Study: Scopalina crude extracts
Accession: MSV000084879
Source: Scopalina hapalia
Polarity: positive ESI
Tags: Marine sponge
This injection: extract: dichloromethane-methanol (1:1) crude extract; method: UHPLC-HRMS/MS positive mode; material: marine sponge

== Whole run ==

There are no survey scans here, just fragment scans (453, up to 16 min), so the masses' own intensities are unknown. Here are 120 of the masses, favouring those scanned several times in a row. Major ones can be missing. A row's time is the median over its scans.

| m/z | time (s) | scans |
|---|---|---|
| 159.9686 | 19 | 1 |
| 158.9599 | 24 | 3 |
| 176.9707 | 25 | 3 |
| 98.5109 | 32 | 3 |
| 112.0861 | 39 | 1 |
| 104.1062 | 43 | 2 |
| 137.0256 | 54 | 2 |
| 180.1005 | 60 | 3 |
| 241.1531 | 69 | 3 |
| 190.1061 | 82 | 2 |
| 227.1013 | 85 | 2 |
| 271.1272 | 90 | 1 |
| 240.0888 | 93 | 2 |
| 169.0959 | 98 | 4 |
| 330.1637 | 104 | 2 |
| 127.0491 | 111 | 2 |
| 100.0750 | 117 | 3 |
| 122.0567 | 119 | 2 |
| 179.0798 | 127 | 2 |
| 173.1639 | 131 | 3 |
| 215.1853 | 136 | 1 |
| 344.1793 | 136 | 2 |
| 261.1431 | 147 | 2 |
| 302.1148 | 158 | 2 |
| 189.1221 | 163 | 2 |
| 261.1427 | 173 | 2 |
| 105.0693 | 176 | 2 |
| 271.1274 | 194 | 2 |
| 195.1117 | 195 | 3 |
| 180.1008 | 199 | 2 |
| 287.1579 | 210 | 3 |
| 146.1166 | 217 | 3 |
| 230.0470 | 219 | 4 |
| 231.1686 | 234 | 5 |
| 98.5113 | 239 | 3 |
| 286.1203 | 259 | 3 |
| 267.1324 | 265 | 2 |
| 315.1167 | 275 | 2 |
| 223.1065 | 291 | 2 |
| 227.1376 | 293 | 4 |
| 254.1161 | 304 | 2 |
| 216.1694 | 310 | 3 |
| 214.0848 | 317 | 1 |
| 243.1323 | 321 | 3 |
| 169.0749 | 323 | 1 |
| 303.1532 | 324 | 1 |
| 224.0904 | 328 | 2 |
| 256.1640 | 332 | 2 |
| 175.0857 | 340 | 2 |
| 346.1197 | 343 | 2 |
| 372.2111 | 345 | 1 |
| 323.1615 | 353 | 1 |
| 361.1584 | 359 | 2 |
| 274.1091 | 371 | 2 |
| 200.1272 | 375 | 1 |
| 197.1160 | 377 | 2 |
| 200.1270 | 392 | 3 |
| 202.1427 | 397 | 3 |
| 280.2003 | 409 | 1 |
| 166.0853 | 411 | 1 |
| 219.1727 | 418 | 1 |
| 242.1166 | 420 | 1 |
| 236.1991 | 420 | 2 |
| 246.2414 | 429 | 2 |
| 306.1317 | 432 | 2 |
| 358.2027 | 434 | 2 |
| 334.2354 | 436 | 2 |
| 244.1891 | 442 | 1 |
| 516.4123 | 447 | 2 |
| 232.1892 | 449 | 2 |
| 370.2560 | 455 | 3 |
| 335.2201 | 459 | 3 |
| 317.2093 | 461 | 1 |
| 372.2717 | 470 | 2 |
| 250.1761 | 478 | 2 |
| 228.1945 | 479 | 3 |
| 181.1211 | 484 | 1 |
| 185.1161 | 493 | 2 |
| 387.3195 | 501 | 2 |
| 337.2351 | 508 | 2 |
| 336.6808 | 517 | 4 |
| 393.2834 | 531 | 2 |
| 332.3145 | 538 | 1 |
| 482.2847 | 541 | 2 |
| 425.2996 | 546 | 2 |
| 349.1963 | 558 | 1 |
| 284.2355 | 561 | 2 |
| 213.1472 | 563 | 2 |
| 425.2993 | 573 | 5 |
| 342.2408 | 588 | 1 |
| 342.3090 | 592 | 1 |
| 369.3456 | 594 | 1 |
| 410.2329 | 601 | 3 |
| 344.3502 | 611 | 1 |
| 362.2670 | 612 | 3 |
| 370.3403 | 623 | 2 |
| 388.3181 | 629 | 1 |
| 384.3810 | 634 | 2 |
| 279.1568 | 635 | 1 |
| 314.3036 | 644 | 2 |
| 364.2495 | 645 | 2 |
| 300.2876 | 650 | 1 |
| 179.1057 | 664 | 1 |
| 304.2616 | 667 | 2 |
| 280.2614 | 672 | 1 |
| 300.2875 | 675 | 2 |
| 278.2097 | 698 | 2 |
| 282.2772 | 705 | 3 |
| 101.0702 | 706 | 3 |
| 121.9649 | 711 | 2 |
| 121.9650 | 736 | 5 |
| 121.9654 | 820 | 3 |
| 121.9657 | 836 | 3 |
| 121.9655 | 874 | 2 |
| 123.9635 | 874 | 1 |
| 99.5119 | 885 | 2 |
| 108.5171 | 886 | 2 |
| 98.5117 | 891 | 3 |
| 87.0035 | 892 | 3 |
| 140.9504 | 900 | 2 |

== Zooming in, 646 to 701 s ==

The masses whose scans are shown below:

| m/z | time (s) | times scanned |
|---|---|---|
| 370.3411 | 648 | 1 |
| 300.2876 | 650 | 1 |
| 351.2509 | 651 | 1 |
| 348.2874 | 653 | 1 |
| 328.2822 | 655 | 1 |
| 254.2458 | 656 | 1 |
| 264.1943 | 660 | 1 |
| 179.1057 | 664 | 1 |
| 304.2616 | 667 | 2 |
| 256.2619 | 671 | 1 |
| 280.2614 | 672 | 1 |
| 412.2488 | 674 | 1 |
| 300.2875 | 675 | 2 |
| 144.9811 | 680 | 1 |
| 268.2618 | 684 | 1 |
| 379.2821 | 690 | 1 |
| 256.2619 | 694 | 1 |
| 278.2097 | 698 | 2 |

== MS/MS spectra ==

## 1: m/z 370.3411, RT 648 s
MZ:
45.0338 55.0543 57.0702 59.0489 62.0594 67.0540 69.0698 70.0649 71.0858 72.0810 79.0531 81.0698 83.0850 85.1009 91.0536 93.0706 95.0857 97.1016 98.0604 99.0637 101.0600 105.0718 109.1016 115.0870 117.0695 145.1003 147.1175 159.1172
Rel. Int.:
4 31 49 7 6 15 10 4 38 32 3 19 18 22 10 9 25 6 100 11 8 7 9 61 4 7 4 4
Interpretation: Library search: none. Formula candidates: C21H44N3O2+, score 0.20. Low-mass fragments fit 145.1003 C11H13+, 115.0870 C5H11N2O+, 109.1016 C8H13+, 101.0600 C5H9O2+, 98.0604 C5H8NO+, 97.1016 C7H13+, 95.0857 C7H11+, 93.0706 C7H9+, 91.0536 C7H7+, 85.1009 C6H13+, 83.0850 C6H11+, 81.0698 C6H9+, 72.0810 C4H10N+, 71.0858 C5H11+, 69.0698 C5H9+, 67.0540 C5H7+, 62.0594 C2H8NO+, 59.0489 C3H7O+, 57.0702 C4H9+, 55.0543 C4H7+.

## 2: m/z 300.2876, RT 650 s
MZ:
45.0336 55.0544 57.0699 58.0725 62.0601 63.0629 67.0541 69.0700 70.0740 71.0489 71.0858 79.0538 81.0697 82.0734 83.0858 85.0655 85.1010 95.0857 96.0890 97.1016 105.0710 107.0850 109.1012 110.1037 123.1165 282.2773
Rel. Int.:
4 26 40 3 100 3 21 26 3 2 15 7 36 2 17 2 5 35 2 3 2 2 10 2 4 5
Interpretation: N-acylethanolamine; NAE 16:0; C18H37NO2; [M+H]+.
Peak assignments: 45.0336 C2H5O+; 55.0544 C4H7+; 57.0699 C4H9+; 62.0601 C2H8NO+; 67.0541 C5H7+; 69.0700 C5H9+; 71.0858 C5H11+; 79.0538 C6H7+; 81.0697 C6H9+; 83.0858 C6H11+; 85.1010 C6H13+; 95.0857 C7H11+; 109.1012 C8H13+

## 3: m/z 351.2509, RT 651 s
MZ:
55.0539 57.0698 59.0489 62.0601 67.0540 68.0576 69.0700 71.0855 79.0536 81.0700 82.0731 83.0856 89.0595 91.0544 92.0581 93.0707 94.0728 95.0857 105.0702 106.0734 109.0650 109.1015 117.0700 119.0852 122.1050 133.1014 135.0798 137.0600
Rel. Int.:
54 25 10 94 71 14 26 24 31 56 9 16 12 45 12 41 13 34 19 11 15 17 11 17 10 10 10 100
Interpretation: [M+H]+ of C21H34O4; probably 10-Gingerol, CCCCCCCCCC(O)CC(=O)CCc1ccc(O)c(OC)c1 or a near isomer. (p = 0.79).
Peak assignments: 55.0539 C4H7+; 57.0698 C4H9+; 59.0489 C3H7O+; 67.0540 C5H7+; 69.0700 C5H9+; 71.0855 C5H11+; 79.0536 C6H7+; 81.0700 C6H9+; 83.0856 C6H11+; 91.0544 C7H7+; 93.0707 C7H9+; 95.0857 C7H11+; 105.0702 C8H9+; 109.0650 C7H9O+; 109.1015 C8H13+; 117.0700 C9H9+; 119.0852 C9H11+; 133.1014 C10H13+; 135.0798 C9H11O+; 137.0600 C8H9O2+

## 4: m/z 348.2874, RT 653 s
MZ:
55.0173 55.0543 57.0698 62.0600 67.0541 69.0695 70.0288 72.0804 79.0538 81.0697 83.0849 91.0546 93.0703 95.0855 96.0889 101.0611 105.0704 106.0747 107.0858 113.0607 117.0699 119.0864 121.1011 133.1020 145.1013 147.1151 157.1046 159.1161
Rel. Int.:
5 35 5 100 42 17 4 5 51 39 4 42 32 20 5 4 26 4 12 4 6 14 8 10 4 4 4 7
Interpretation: [M+H]+ of NAE 20:4, C22H37NO2 (rule-based lipid annotation). Double-bond position and branching are not determined.
Peak assignments: 55.0173 C3H3O+; 55.0543 C4H7+; 57.0698 C4H9+; 62.0600 C2H8NO+; 67.0541 C5H7+; 69.0695 C5H9+; 72.0804 C4H10N+; 79.0538 C6H7+; 81.0697 C6H9+; 83.0849 C6H11+; 91.0546 C7H7+; 93.0703 C7H9+; 95.0855 C7H11+; 105.0704 C8H9+; 107.0858 C8H11+; 113.0607 C6H9O2+; 117.0699 C9H9+; 119.0864 C9H11+; 121.1011 C9H13+; 133.1020 C10H13+; 145.1013 C11H13+; 159.1161 C12H15+

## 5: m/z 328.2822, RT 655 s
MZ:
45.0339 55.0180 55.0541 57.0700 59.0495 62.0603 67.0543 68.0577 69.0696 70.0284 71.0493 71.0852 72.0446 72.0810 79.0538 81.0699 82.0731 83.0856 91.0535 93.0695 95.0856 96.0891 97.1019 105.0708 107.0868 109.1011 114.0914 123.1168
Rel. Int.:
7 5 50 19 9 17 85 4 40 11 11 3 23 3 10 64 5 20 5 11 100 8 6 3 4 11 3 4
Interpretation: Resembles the [M+H]+ spectrum of 1,2-dihydroxyheptadec-16-en-4-yl acetate (C=CCCCCCCCCCCCC(CC(O)CO)OC(C)=O, m/z 329.2686); the precursor differs by +HN -O. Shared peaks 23, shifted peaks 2. Formula C19H37NO3, [M+H]+. Likely change: O replaced by NH (such as acid to amide). The formula is firmer than the structure.
Peak assignments: 55.0180 C3H3O+; 55.0541 C4H7+; 57.0700 C4H9+; 59.0495 C3H7O+; 67.0543 C5H7+; 69.0696 C5H9+; 71.0493 C4H7O+; 71.0852 C5H11+; 79.0538 C6H7+; 81.0699 C6H9+; 83.0856 C6H11+; 91.0535 C7H7+; 93.0695 C7H9+; 95.0856 C7H11+; 105.0708 C8H9+; 109.1011 C8H13+

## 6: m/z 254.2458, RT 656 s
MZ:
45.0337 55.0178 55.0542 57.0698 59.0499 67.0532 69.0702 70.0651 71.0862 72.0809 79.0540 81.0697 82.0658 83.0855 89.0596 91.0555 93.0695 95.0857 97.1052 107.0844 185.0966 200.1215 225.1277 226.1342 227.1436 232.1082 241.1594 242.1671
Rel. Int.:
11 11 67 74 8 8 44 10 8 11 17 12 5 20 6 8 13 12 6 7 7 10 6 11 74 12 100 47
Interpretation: Ion formula C16H32NO+; adduct and structure open. (p = 0.98).
Peak assignments: 45.0337 C2H5O+; 55.0178 C3H3O+; 55.0542 C4H7+; 57.0698 C4H9+; 59.0499 C3H7O+; 69.0702 C5H9+; 70.0651 C4H8N+; 71.0862 C5H11+; 72.0809 C4H10N+; 79.0540 C6H7+; 81.0697 C6H9+; 82.0658 C5H8N+; 83.0855 C6H11+; 93.0695 C7H9+; 95.0857 C7H11+

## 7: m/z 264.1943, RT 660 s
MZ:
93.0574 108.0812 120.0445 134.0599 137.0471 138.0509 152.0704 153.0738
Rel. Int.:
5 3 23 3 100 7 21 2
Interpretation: Likely formula C16H25NO2 ([M+H]+, ion C16H26NO2+). (p = 0.91).
Peak assignments: 120.0445 C7H6NO+; 137.0471 C7H7NO2+•; 152.0704 C8H10NO2+

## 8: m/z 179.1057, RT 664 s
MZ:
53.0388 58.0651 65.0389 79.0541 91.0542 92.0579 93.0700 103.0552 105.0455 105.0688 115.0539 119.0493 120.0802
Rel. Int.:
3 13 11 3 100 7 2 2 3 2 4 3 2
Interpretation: Likely formula C11H14O2 ([M+H]+, ion C11H15O2+). (p = 0.99). Likely class: Benzene and substituted derivatives.
Chance of each structure for C11H14O2 [M+H]+: Benzyl isobutyrate, CC(C)C(=O)OCc1ccccc1 0.34; Propyl phenylacetate, CCCOC(=O)Cc1ccccc1 0.08; Isopropyl phenylacetate, CC(C)OC(=O)Cc1ccccc1 0.07; none of these 0.51
Peak assignments: 65.0389 C5H5+; 91.0542 C7H7+ (loss of C4H8O2)

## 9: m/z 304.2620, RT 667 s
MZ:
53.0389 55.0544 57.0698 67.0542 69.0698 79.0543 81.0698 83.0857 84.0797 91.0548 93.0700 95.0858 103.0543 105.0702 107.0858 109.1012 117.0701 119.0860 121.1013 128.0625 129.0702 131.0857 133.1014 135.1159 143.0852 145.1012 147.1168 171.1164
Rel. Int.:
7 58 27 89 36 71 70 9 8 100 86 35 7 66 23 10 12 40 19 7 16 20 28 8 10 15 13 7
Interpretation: Ion formula C20H34NO+; adduct and structure open. (p = 1.00).
Peak assignments: 53.0389 C4H5+; 55.0544 C4H7+; 57.0698 C4H9+; 67.0542 C5H7+; 69.0698 C5H9+; 79.0543 C6H7+; 81.0698 C6H9+; 83.0857 C6H11+; 91.0548 C7H7+; 93.0700 C7H9+; 95.0858 C7H11+; 103.0543 C8H7+; 105.0702 C8H9+; 107.0858 C8H11+; 109.1012 C8H13+; 117.0701 C9H9+; 119.0860 C9H11+; 121.1013 C9H13+; 129.0702 C10H9+; 131.0857 C10H11+; 133.1014 C10H13+; 135.1159 C10H15+; 143.0852 C11H11+; 145.1012 C11H13+; 147.1168 C11H15+

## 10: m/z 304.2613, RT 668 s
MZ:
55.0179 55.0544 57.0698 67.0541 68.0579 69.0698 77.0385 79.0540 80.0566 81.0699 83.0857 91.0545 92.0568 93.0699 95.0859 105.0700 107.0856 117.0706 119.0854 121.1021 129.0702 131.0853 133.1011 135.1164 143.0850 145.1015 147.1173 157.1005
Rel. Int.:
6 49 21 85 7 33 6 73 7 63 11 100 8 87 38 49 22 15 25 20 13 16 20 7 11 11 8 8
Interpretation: Ion formula C20H34NO+; adduct and structure open. (p = 1.00).
Peak assignments: 55.0179 C3H3O+; 55.0544 C4H7+; 57.0698 C4H9+; 67.0541 C5H7+; 69.0698 C5H9+; 77.0385 C6H5+; 79.0540 C6H7+; 81.0699 C6H9+; 83.0857 C6H11+; 91.0545 C7H7+; 93.0699 C7H9+; 95.0859 C7H11+; 105.0700 C8H9+; 107.0856 C8H11+; 117.0706 C9H9+; 119.0854 C9H11+; 121.1021 C9H13+; 129.0702 C10H9+; 131.0853 C10H11+; 133.1011 C10H13+; 135.1164 C10H15+; 143.0850 C11H11+; 145.1015 C11H13+; 147.1173 C11H15+; 157.1005 C12H13+

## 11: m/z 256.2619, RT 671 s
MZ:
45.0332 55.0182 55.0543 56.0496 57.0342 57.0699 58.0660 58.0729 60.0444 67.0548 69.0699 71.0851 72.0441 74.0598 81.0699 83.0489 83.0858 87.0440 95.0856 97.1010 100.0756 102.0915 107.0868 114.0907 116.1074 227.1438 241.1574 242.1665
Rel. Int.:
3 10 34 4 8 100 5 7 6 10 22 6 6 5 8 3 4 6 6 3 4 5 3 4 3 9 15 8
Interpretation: Ion formula C16H34NO+; adduct and structure open. (p = 1.00).
Peak assignments: 55.0182 C3H3O+; 55.0543 C4H7+; 56.0496 C3H6N+; 57.0342 C3H5O+; 57.0699 C4H9+; 58.0660 C3H8N+; 60.0444 C2H6NO+; 67.0548 C5H7+; 69.0699 C5H9+; 71.0851 C5H11+; 72.0441 C3H6NO+; 74.0598 C3H8NO+; 81.0699 C6H9+; 83.0858 C6H11+; 95.0856 C7H11+; 100.0756 C5H10NO+; 102.0915 C5H12NO+

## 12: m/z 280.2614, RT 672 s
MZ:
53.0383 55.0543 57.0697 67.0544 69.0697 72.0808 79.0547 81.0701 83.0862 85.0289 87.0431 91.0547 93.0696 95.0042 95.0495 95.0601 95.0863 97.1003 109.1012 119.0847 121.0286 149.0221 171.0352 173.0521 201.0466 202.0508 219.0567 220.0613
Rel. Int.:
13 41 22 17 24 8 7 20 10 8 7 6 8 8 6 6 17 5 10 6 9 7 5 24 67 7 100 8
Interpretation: Ion formula C18H34NO+; adduct and structure open. Much of the strong signal is not assigned to this ion.

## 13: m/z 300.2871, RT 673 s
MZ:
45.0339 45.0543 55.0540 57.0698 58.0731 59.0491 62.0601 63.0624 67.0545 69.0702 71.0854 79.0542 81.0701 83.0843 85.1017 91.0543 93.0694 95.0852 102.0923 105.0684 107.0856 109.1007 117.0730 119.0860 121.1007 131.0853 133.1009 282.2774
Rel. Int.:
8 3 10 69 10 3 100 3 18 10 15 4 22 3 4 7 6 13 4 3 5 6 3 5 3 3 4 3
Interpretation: N-acylethanolamine; NAE 16:0; C18H37NO2; [M+H]+. Branching and the place of the chain on the backbone are not determined.
Peak assignments: 45.0339 C2H5O+; 55.0540 C4H7+; 57.0698 C4H9+; 62.0601 C2H8NO+; 67.0545 C5H7+; 69.0702 C5H9+; 71.0854 C5H11+; 79.0542 C6H7+; 81.0701 C6H9+; 85.1017 C6H13+; 91.0543 C7H7+; 93.0694 C7H9+; 95.0852 C7H11+; 102.0923 C5H12NO+; 107.0856 C8H11+; 109.1007 C8H13+; 119.0860 C9H11+

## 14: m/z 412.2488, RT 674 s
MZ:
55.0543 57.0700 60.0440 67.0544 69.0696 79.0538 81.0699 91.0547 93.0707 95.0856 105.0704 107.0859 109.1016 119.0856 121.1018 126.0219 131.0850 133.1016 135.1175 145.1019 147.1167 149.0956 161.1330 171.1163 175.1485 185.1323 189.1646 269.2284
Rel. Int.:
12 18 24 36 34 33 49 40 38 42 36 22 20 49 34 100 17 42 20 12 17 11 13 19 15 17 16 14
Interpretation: C22H37NO4S, [M+H]+: FA 20:4 amide of taurine or an isomer (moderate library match).
Peak assignments: 57.0700 C4H9+; 67.0544 C5H7+; 69.0696 C5H9+; 79.0538 C6H7+; 81.0699 C6H9+; 91.0547 C7H7+; 93.0707 C7H9+; 95.0856 C7H11+; 105.0704 C8H9+; 107.0859 C8H11+; 109.1016 C8H13+; 119.0856 C9H11+; 121.1018 C9H13+; 126.0219 C2H8NO3S+; 131.0850 C10H11+; 133.1016 C10H13+; 135.1175 C10H15+; 145.1019 C11H13+; 147.1167 C11H15+; 149.0956 C10H13O+; 161.1330 C12H17+; 171.1163 C13H15+; 175.1485 C13H19+; 185.1323 C14H17+; 189.1646 C14H21+; 269.2284 C17H33S+

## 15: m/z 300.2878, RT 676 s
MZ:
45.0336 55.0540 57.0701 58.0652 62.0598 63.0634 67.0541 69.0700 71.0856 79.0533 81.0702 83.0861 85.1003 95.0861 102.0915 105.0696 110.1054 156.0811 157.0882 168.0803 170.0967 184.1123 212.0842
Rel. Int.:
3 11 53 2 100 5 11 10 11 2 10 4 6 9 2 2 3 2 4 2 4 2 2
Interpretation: Lipid: NAE 16:0 (C18H37NO2, [M+H]+). Branching and the place of the chain on the backbone are not determined.
Peak assignments: 55.0540 C4H7+; 57.0701 C4H9+; 62.0598 C2H8NO+; 67.0541 C5H7+; 69.0700 C5H9+; 71.0856 C5H11+; 81.0702 C6H9+; 85.1003 C6H13+; 95.0861 C7H11+

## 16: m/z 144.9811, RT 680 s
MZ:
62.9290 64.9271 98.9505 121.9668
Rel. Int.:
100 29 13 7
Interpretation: Likely inorganic or metal-containing ion. (p = 0.80)

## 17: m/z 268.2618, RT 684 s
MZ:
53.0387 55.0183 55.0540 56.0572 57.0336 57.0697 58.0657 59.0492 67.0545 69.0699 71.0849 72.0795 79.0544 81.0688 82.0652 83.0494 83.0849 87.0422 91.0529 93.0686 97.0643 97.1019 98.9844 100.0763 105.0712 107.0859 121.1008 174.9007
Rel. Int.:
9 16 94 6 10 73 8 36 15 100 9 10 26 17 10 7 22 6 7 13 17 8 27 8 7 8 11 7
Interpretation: Tentative composition C17H34NO+. (p = 0.88).
Peak assignments: 53.0387 C4H5+; 55.0183 C3H3O+; 55.0540 C4H7+; 57.0336 C3H5O+; 57.0697 C4H9+; 58.0657 C3H8N+; 59.0492 C3H7O+; 67.0545 C5H7+; 69.0699 C5H9+; 71.0849 C5H11+; 79.0544 C6H7+; 82.0652 C5H8N+; 83.0494 C5H7O+; 83.0849 C6H11+; 97.0643 C6H9O+; 97.1019 C7H13+; 100.0763 C5H10NO+; 107.0859 C8H11+; 121.1008 C9H13+

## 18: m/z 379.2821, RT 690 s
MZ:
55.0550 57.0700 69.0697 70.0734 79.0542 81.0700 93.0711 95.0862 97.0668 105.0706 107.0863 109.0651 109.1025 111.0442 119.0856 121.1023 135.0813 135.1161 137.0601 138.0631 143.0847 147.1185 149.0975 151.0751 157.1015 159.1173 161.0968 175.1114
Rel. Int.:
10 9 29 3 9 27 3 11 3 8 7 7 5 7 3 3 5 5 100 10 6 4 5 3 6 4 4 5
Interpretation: Ion formula C23H39O4+; adduct and structure open. (p = 1.00).
Peak assignments: 55.0550 C4H7+; 57.0700 C4H9+; 69.0697 C5H9+; 79.0542 C6H7+; 81.0700 C6H9+; 95.0862 C7H11+; 105.0706 C8H9+; 107.0863 C8H11+; 109.0651 C7H9O+; 111.0442 C6H7O2+; 135.0813 C9H11O+; 135.1161 C10H15+; 137.0601 C8H9O2+; 143.0847 C11H11+; 157.1015 C12H13+; 159.1173 C12H15+; 161.0968 C11H13O+; 175.1114 C12H15O+

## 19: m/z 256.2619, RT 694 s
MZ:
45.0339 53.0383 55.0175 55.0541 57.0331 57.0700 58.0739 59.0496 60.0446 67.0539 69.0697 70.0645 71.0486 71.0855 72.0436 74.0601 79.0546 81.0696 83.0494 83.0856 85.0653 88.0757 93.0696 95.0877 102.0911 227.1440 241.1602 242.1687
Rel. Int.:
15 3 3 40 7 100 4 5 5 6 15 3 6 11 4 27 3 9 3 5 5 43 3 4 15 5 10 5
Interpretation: Likely formula C16H33NO ([M+H]+, ion C16H34NO+). (p = 0.95).
Chance of each structure for C16H33NO [M+H]+: Palmitamide, CCCCCCCCCCCCCCCC(N)=O 0.08; none of these 0.92
Peak assignments: 45.0339 C2H5O+; 55.0541 C4H7+; 57.0331 C3H5O+; 57.0700 C4H9+; 59.0496 C3H7O+; 60.0446 C2H6NO+; 67.0539 C5H7+; 69.0697 C5H9+; 71.0486 C4H7O+; 71.0855 C5H11+; 74.0601 C3H8NO+; 81.0696 C6H9+; 83.0856 C6H11+; 85.0653 C5H9O+; 88.0757 C4H10NO+; 102.0911 C5H12NO+

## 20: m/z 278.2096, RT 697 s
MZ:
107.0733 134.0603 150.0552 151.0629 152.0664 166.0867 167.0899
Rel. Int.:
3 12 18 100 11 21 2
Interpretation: Level 2: 2-Ethylhexyl 4-(dimethylamino)benzoate | C17H27NO2 | [M+H]+ | CCCCC(CC)COC(=O)c1ccc(N(C)C)cc1 Ambiguous: Terbucarb (CNC(=O)Oc1c(C(C)(C)C)cc(C)cc1C(C)(C)C) fits too.
Peak assignments: 134.0603 C8H8NO+; 150.0552 C8H8NO2+; 151.0629 C8H9NO2+•; 166.0867 C9H12NO2+

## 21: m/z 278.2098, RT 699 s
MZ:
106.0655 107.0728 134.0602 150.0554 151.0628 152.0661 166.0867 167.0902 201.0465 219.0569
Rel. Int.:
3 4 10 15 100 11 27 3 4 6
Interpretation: 2-Ethylhexyl 4-(dimethylamino)benzoate, C17H27NO2, [M+H]+, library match (level 2). SMILES CCCCC(CC)COC(=O)c1ccc(N(C)C)cc1 The isomer Terbucarb (CNC(=O)Oc1c(C(C)(C)C)cc(C)cc1C(C)(C)C) fits about as well.
Peak assignments: 106.0655 C7H8N+; 134.0602 C8H8NO+; 150.0554 C8H8NO2+; 151.0628 C8H9NO2+•; 166.0867 C9H12NO2+

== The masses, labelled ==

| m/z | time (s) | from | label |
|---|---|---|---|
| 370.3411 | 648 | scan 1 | unknown |
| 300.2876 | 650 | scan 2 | NAE 16:0, C18H37NO2 [M+H]+ |
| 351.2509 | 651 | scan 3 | likely 10-Gingerol or an isomer, C21H34O4 [M+H]+ |
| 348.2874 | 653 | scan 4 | NAE 20:4, C22H37NO2 [M+H]+ |
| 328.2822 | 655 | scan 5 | probably C19H37NO3 [M+H]+ |
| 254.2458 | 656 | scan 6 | C16H32NO+ |
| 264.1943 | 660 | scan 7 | probably C16H25NO2 [M+H]+ |
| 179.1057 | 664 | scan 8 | probably C11H14O2 [M+H]+ |
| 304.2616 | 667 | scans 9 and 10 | C20H34NO+ |
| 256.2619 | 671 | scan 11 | C16H34NO+ |
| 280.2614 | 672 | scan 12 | probably C18H34NO+ (the spectrum may be mixed) |
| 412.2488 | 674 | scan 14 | tentatively FA 20:4 amide of taurine or an isomer, C22H37NO4S [M+H]+ |
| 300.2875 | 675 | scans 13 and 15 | NAE 16:0, C18H37NO2 [M+H]+ |
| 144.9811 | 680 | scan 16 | probably an inorganic or metal-containing ion |
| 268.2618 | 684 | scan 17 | tentatively C17H34NO+ |
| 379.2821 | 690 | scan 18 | C23H39O4+ |
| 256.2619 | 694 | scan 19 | probably C16H33NO [M+H]+ |
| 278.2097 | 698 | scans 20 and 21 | putatively 2-Ethylhexyl 4-(dimethylamino)benzoate or an isomer, C17H27NO2 [M+H]+ |